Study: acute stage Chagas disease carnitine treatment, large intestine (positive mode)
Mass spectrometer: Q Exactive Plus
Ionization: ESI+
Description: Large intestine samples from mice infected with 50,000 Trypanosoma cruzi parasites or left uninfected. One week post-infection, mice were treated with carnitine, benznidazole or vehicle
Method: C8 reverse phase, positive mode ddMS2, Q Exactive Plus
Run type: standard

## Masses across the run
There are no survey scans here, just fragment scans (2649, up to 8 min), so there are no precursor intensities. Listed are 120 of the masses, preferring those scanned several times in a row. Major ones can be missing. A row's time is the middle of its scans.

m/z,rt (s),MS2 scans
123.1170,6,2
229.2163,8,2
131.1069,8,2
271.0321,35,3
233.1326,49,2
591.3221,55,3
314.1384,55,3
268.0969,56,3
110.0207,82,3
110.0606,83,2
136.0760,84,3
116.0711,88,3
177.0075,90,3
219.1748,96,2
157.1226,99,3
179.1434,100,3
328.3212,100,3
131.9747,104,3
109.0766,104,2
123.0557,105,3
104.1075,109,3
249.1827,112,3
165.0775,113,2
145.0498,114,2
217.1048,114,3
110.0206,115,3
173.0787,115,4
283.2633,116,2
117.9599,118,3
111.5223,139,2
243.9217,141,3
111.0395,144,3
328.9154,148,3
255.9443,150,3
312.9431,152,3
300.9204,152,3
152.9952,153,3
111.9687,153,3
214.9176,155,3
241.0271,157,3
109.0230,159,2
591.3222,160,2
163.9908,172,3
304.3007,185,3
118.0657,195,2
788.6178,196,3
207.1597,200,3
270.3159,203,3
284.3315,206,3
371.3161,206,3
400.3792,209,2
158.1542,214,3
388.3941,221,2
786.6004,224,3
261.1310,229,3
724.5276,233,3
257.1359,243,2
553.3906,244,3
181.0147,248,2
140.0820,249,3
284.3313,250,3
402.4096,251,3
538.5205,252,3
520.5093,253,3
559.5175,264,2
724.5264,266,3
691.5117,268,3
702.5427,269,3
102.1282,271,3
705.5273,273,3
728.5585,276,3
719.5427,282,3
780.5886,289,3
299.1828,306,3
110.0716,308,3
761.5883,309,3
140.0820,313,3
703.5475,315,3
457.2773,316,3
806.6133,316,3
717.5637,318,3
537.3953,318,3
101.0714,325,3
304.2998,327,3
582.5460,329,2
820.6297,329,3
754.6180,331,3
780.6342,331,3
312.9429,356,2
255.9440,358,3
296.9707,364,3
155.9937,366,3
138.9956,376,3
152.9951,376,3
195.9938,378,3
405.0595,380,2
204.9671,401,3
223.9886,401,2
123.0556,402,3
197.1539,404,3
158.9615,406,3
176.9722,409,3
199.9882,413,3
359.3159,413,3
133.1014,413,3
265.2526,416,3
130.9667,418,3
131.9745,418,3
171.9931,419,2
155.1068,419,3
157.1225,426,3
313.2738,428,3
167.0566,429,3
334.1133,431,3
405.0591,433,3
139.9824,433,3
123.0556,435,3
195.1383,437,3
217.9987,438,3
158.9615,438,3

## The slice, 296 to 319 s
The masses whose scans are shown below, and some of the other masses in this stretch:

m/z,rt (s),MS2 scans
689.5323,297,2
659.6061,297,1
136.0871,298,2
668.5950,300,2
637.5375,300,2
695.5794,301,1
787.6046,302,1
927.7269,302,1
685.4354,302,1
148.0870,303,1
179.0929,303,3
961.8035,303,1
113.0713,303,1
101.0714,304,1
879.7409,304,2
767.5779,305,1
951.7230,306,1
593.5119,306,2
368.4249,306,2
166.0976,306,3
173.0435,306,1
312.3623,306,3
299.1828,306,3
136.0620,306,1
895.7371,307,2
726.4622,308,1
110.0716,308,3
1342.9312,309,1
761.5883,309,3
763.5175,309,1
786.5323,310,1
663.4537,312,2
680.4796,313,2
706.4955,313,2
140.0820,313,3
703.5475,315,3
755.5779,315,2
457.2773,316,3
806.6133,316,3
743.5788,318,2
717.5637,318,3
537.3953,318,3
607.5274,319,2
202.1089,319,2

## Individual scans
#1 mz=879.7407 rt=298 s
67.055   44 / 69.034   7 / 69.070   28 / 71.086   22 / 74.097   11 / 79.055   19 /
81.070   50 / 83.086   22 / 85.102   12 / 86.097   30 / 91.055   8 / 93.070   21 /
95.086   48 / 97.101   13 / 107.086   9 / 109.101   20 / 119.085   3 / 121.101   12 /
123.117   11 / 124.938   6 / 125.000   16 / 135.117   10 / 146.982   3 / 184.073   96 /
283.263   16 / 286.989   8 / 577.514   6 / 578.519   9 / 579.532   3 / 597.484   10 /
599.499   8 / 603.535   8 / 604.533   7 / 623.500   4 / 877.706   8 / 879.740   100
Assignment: By mass alone: 135.117 C10H15+, 123.117 C9H15+, 121.101 C9H13+, 109.101 C8H13+, 107.086 C8H11+, 97.101 C7H13+, 95.086 C7H11+, 93.070 C7H9+, 91.055 C7H7+, 86.097 C5H12N+, 85.102 C6H13+, 83.086 C6H11+, 81.070 C6H9+, 79.055 C6H7+, 74.097 C4H12N+, 71.086 C5H11+, 69.070 C5H9+, 69.034 C4H5O+, 67.055 C5H7+.

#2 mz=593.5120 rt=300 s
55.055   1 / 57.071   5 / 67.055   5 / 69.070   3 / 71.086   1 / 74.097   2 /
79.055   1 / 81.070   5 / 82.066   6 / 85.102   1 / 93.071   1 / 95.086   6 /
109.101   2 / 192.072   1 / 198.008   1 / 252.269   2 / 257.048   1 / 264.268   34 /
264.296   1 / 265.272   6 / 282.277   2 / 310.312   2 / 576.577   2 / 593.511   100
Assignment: By mass alone: 109.101 C8H13+, 95.086 C7H11+, 82.066 C5H8N+, 81.070 C6H9+, 69.070 C5H9+, 67.055 C5H7+, 57.071 C4H9+.

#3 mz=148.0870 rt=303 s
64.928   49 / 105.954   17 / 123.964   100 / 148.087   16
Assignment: Tentative composition C8H10N3+. Some main peaks are unassigned, so the spectrum may be mixed.

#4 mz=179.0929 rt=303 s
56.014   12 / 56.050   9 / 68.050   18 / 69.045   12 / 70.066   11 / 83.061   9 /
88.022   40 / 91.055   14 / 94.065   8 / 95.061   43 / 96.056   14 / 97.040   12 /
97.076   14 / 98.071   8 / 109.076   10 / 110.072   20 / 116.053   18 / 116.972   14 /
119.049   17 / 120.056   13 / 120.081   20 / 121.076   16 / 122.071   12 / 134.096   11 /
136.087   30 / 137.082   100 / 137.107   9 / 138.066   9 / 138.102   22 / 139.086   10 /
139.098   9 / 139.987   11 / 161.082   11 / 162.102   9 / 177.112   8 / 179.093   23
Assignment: Tentative composition C8H11N4O+.
Fragment ions: 56.014 = C2H2NO+ | 56.050 = C3H6N+ | 68.050 = C4H6N+ | 69.045 = C3H5N2+ | 70.066 = C4H8N+ | 83.061 = C4H7N2+ (C4H4N2O lost) | 94.065 = C6H8N+ (C2H3N3O lost) | 95.061 = C5H7N2+ (C3H4N2O lost) | 96.056 = C4H6N3+ (C4H5NO lost) | 97.040 = C4H5N2O+ (C4H6N2 lost) | 97.076 = C5H9N2+ (C3H2N2O lost) | 98.071 = C4H8N3+ (C4H3NO lost) | 109.076 = C6H9N2+ (C2H2N2O lost) | 110.072 = C5H8N3+ (C3H3NO lost) | 120.056 = C6H6N3+ (C2H5NO lost) | 121.076 = C7H9N2+ (CH2N2O lost) | 122.071 = C6H8N3+ (C2H3NO lost) | 136.087 = C7H10N3+ (HNCO lost) | 137.082 = C6H9N4+ (C2H2O lost) | 138.066 = C6H8N3O+ (C2H3N lost) | 139.086 = C7H11N2O+ (CN2 lost) | 161.082 = C8H9N4+ (H2O lost) | 179.093 = C8H11N4O+ precursor

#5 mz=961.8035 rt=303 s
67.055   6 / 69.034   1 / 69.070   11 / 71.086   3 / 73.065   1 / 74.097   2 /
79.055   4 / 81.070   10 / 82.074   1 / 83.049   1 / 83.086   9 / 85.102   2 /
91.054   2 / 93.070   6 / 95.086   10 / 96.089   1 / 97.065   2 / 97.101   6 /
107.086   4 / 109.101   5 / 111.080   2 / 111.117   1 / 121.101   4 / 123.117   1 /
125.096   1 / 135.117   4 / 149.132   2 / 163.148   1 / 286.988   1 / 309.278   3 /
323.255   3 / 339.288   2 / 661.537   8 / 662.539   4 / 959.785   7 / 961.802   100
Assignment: By mass alone: 163.148 C12H19+, 149.132 C11H17+, 135.117 C10H15+, 125.096 C8H13O+, 123.117 C9H15+, 121.101 C9H13+, 111.117 C8H15+, 109.101 C8H13+, 107.086 C8H11+, 97.101 C7H13+, 97.065 C6H9O+, 95.086 C7H11+, 93.070 C7H9+, 91.054 C7H7+, 85.102 C6H13+, 83.086 C6H11+, 83.049 C5H7O+, 81.070 C6H9+, 79.055 C6H7+, 74.097 C4H12N+, 73.065 C4H9O+, 71.086 C5H11+, 69.070 C5H9+, 69.034 C4H5O+, 67.055 C5H7+.

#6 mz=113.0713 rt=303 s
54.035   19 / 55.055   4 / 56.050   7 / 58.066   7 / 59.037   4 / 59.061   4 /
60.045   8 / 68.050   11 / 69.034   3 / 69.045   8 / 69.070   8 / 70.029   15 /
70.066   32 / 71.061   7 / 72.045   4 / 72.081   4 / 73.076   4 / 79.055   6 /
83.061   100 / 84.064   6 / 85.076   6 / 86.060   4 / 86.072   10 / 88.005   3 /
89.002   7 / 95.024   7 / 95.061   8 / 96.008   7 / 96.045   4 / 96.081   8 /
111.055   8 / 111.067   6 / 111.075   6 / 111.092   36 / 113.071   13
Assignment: C5H9N2O+; most likely C5H8N2O as [M+H]+. No structure assigned.
Fragment ions: 54.035 = C3H4N+ (C2H5NO lost) | 55.055 = C4H7+ (CH2N2O lost) | 56.050 = C3H6N+ (C2H3NO lost) | 58.066 = C3H8N+ (C2HNO lost) | 60.045 = C2H6NO+ (C3H3N lost) | 68.050 = C4H6N+ (CH3NO lost) | 69.045 = C3H5N2+ (C2H4O lost) | 70.029 = C3H4NO+ (C2H5N lost) | 70.066 = C4H8N+ (HNCO lost) | 71.061 = C3H7N2+ (C2H2O lost) | 72.045 = C3H6NO+ (C2H3N lost) | 83.061 = C4H7N2+ (CH2O lost) | 85.076 = C4H9N2+ (CO lost) | 95.061 = C5H7N2+ (H2O lost) | 113.071 = C5H9N2O+ precursor
Ranked candidates for C5H8N2O [M+H]+: 2H-pyrimidin-1-ylmethanol, OCN1C=CC=NC1 (5%) | 3-(2-oxoethylamino)propanenitrile, N#CCCNCC=O (5%) | none of these (90%)

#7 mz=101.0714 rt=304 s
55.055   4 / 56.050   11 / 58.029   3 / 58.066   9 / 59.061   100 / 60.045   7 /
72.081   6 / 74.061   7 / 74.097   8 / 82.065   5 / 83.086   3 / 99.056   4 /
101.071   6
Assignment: C4H9N2O+; most likely C4H8N2O as [M+H]+. No structure assigned.
Fragment ions: 56.050 = C3H6N+ (CH3NO lost) | 58.066 = C3H8N+ (HNCO lost) | 59.061 = C2H7N2+ (C2H2O lost) | 60.045 = C2H6NO+ (C2H3N lost) | 74.061 = C3H8NO+ (HCN lost) | 101.071 = C4H9N2O+ precursor

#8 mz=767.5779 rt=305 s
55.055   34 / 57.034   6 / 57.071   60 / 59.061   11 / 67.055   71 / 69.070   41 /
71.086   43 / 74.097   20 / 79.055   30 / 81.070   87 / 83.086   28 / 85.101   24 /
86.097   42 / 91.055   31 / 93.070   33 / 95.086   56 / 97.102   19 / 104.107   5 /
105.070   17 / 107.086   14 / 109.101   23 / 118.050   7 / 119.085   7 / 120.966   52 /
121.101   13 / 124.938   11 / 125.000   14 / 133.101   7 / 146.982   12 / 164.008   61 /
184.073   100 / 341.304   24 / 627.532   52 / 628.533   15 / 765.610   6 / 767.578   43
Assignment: By mass alone: 133.101 C10H13+, 121.101 C9H13+, 119.085 C9H11+, 118.050 C4H8NO3+, 109.101 C8H13+, 107.086 C8H11+, 105.070 C8H9+, 104.107 C5H14NO+, 97.102 C7H13+, 95.086 C7H11+, 93.070 C7H9+, 91.055 C7H7+, 86.097 C5H12N+, 85.101 C6H13+, 83.086 C6H11+, 81.070 C6H9+, 79.055 C6H7+, 74.097 C4H12N+, 71.086 C5H11+, 69.070 C5H9+, 67.055 C5H7+, 59.061 C2H7N2+, 57.071 C4H9+, 57.034 C3H5O+, 55.055 C4H7+.

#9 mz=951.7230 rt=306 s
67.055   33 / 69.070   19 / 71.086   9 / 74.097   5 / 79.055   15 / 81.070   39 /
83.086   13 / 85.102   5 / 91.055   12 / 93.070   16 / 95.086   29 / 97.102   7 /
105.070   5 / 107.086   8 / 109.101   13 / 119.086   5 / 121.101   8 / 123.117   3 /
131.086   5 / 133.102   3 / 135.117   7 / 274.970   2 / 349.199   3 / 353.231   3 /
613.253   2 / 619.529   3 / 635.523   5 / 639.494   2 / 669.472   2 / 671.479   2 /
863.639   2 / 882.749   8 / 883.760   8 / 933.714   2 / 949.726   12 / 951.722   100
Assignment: Tentative composition C57H100NaO9+.
Fragment ions: 67.055 = C5H7+ | 69.070 = C5H9+ | 71.086 = C5H11+ | 79.055 = C6H7+ | 81.070 = C6H9+ | 83.086 = C6H11+ | 85.102 = C6H13+ | 91.055 = C7H7+ | 93.070 = C7H9+ | 95.086 = C7H11+ | 97.102 = C7H13+ | 105.070 = C8H9+ | 107.086 = C8H11+ | 109.101 = C8H13+ | 119.086 = C9H11+ | 121.101 = C9H13+ | 123.117 = C9H15+ | 131.086 = C10H11+ | 133.102 = C10H13+ | 135.117 = C10H15+ | 349.199 = C18H30NaO5+ | 353.231 = C18H34NaO5+ | 863.639 = C52H88NaO8+ (C5H12O lost) | 933.714 = C57H98NaO8+ (H2O lost) | 951.722 = C57H100NaO9+ precursor

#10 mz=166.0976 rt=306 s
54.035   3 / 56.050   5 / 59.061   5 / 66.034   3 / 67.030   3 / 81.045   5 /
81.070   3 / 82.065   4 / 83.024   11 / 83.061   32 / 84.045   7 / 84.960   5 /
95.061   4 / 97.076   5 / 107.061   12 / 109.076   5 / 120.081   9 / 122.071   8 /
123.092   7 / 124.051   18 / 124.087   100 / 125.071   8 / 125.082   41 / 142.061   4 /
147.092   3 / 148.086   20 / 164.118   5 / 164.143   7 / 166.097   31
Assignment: C8H12N3O+; most likely C8H11N3O as [M+H]+. No structure assigned.
Fragment ions: 56.050 = C3H6N+ | 59.061 = C2H7N2+ | 81.045 = C4H5N2+ (C4H7NO lost) | 82.065 = C5H8N+ (C3H4N2O lost) | 83.024 = C3H3N2O+ (C5H9N lost) | 83.061 = C4H7N2+ (C4H5NO lost) | 84.045 = C4H6NO+ (C4H6N2 lost) | 97.076 = C5H9N2+ (C3H3NO lost) | 107.061 = C6H7N2+ (C2H5NO lost) | 109.076 = C6H9N2+ (C2H3NO lost) | 122.071 = C6H8N3+ (C2H4O lost) | 123.092 = C7H11N2+ (HNCO lost) | 124.051 = C5H6N3O+ (C3H6 lost) | 124.087 = C6H10N3+ (C2H2O lost) | 125.071 = C6H9N2O+ (C2H3N lost) | 148.086 = C8H10N3+ (H2O lost) | 166.097 = C8H12N3O+ precursor
Ranked candidates for C8H11N3O [M+H]+: N-(2,5-dimethylpyrimidin-4-yl)acetamide, CC(=O)Nc1nc(C)ncc1C (in silico) (9%) | CC(=O)Nc1cnc(C)nc1C (in silico) (4%) | CC(=O)Nc1nc(C)cnc1C (in silico) (4%) | none of these (83%)

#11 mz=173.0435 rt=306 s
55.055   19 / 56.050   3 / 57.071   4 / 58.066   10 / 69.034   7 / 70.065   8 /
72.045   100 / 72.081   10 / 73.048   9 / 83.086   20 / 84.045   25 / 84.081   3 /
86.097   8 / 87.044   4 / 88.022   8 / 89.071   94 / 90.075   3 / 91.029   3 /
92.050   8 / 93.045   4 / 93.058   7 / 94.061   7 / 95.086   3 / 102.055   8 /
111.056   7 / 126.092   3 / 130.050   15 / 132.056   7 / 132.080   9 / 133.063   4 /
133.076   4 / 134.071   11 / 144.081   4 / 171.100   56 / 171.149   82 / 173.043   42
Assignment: Composition C6H6N4NaO+; not identified further. Another ion of the same compound would help confirm this. Some main peaks are unassigned, so the spectrum may be mixed.

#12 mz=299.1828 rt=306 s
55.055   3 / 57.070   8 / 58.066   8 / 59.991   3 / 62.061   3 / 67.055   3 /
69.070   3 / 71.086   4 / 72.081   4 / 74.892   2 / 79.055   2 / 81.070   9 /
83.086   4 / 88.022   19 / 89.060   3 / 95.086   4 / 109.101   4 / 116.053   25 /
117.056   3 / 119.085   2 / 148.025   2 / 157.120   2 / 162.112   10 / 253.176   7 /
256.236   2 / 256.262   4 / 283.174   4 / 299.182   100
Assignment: By mass alone: 119.085 C9H11+, 109.101 C8H13+, 95.086 C7H11+, 89.060 C4H9O2+, 83.086 C6H11+, 81.070 C6H9+, 79.055 C6H7+, 72.081 C4H10N+, 71.086 C5H11+, 69.070 C5H9+, 67.055 C5H7+, 62.061 C2H8NO+, 58.066 C3H8N+, 57.070 C4H9+, 55.055 C4H7+.

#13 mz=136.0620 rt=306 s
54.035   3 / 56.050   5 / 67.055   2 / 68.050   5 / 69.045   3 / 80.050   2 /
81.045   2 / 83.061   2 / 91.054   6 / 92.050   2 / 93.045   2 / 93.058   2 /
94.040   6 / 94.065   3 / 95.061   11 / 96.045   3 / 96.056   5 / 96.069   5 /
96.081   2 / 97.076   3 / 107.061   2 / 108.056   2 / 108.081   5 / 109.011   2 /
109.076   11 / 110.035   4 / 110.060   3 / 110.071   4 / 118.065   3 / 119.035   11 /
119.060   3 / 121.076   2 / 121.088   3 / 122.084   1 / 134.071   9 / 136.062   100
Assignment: Composition C5H6N5+; not identified further.

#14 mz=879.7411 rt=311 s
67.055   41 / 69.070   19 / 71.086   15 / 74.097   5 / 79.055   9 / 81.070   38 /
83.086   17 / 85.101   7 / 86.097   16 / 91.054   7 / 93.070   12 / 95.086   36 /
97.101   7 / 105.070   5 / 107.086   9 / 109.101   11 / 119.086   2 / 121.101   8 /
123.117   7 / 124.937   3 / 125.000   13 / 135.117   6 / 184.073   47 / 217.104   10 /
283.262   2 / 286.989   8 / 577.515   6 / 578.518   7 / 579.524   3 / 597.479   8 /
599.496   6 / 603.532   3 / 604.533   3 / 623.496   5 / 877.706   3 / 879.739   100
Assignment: By mass alone: 135.117 C10H15+, 123.117 C9H15+, 121.101 C9H13+, 119.086 C9H11+, 109.101 C8H13+, 107.086 C8H11+, 105.070 C8H9+, 97.101 C7H13+, 95.086 C7H11+, 93.070 C7H9+, 91.054 C7H7+, 86.097 C5H12N+, 85.101 C6H13+, 83.086 C6H11+, 81.070 C6H9+, 79.055 C6H7+, 74.097 C4H12N+, 71.086 C5H11+, 69.070 C5H9+, 67.055 C5H7+.

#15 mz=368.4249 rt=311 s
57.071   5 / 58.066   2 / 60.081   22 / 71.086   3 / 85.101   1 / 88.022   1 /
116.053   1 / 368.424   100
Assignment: Composition C25H54N+; not identified further.
Fragment ions: 57.071 = C4H9+ | 58.066 = C3H8N+ | 60.081 = C3H10N+ | 71.086 = C5H11+ | 85.101 = C6H13+ | 368.424 = C25H54N+ precursor

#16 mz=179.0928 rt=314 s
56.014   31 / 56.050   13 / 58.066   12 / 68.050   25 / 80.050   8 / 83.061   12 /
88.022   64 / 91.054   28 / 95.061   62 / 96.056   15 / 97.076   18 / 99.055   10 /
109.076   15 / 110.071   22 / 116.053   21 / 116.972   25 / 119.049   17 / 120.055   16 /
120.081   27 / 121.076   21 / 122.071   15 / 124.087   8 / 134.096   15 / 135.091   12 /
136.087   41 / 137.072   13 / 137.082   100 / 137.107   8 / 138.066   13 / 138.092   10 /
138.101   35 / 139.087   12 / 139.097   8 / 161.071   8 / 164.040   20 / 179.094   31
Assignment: Tentative composition C8H11N4O+.
Fragment ions: 56.014 = C2H2NO+ | 56.050 = C3H6N+ | 58.066 = C3H8N+ | 68.050 = C4H6N+ | 80.050 = C5H6N+ (C3H5N3O lost) | 83.061 = C4H7N2+ (C4H4N2O lost) | 95.061 = C5H7N2+ (C3H4N2O lost) | 96.056 = C4H6N3+ (C4H5NO lost) | 97.076 = C5H9N2+ (C3H2N2O lost) | 99.055 = C4H7N2O+ (C4H4N2 lost) | 109.076 = C6H9N2+ (C2H2N2O lost) | 110.071 = C5H8N3+ (C3H3NO lost) | 120.055 = C6H6N3+ (C2H5NO lost) | 121.076 = C7H9N2+ (CH2N2O lost) | 122.071 = C6H8N3+ (C2H3NO lost) | 124.087 = C6H10N3+ (C2HNO lost) | 136.087 = C7H10N3+ (HNCO lost) | 137.072 = C7H9N2O+ (CH2N2 lost) | 137.082 = C6H9N4+ (C2H2O lost) | 138.066 = C6H8N3O+ (C2H3N lost) | 139.087 = C7H11N2O+ (CN2 lost) | 179.094 = C8H11N4O+ precursor

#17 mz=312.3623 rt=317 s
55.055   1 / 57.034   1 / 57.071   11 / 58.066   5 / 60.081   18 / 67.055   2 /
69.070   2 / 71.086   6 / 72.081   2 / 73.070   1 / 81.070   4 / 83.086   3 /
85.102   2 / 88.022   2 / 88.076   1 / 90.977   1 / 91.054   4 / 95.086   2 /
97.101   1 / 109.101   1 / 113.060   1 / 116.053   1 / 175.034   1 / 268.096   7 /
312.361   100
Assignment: By mass alone: 109.101 C8H13+, 97.101 C7H13+, 95.086 C7H11+, 91.054 C7H7+, 88.076 C4H10NO+, 85.102 C6H13+, 83.086 C6H11+, 81.070 C6H9+, 72.081 C4H10N+, 71.086 C5H11+, 69.070 C5H9+, 67.055 C5H7+, 60.081 C3H10N+, 58.066 C3H8N+, 57.071 C4H9+, 57.034 C3H5O+, 55.055 C4H7+.

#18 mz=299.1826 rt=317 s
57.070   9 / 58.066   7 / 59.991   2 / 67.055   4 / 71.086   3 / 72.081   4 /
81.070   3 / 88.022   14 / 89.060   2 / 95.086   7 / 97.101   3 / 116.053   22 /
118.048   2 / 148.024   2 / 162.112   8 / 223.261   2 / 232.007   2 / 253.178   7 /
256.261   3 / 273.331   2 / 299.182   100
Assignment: Precursor loses CH2O2 to 253.178. By mass alone: 97.101 C7H13+, 95.086 C7H11+, 89.060 C4H9O2+, 81.070 C6H9+, 72.081 C4H10N+, 71.086 C5H11+, 67.055 C5H7+, 58.066 C3H8N+, 57.070 C4H9+.

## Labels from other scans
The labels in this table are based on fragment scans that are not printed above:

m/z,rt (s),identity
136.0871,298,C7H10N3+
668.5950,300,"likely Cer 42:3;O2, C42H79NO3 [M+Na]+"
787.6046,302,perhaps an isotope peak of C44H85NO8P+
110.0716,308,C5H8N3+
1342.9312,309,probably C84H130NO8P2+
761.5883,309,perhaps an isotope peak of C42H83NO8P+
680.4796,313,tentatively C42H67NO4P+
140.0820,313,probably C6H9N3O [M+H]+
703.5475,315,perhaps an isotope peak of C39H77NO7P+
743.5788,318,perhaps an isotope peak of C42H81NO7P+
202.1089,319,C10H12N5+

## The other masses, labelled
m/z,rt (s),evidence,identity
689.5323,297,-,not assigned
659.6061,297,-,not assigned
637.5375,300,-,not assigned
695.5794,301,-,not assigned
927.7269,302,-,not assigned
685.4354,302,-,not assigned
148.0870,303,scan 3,tentatively C8H10N3+ (the spectrum may be mixed)
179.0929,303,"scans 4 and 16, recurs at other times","tentatively C8H11N4O+ (perhaps background, or a peak's tail)"
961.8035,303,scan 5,not assigned
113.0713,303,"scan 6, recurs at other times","probably C5H8N2O [M+H]+ (perhaps background, or a peak's tail)"
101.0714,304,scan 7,probably C4H8N2O [M+H]+
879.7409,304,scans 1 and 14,not assigned
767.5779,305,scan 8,not assigned
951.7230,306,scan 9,tentatively C57H100NaO9+
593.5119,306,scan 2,not assigned
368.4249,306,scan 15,C25H54N+
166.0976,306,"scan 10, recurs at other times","probably C8H11N3O [M+H]+ (perhaps background, or a peak's tail)"
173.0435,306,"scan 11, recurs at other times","probably C6H6N4NaO+ (the spectrum may be mixed) (perhaps background, or a peak's tail)"
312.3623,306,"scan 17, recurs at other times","not assigned (perhaps background, or a peak's tail)"
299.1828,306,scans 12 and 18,not assigned
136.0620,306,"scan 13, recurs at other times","probably C5H6N5+ (perhaps background, or a peak's tail)"
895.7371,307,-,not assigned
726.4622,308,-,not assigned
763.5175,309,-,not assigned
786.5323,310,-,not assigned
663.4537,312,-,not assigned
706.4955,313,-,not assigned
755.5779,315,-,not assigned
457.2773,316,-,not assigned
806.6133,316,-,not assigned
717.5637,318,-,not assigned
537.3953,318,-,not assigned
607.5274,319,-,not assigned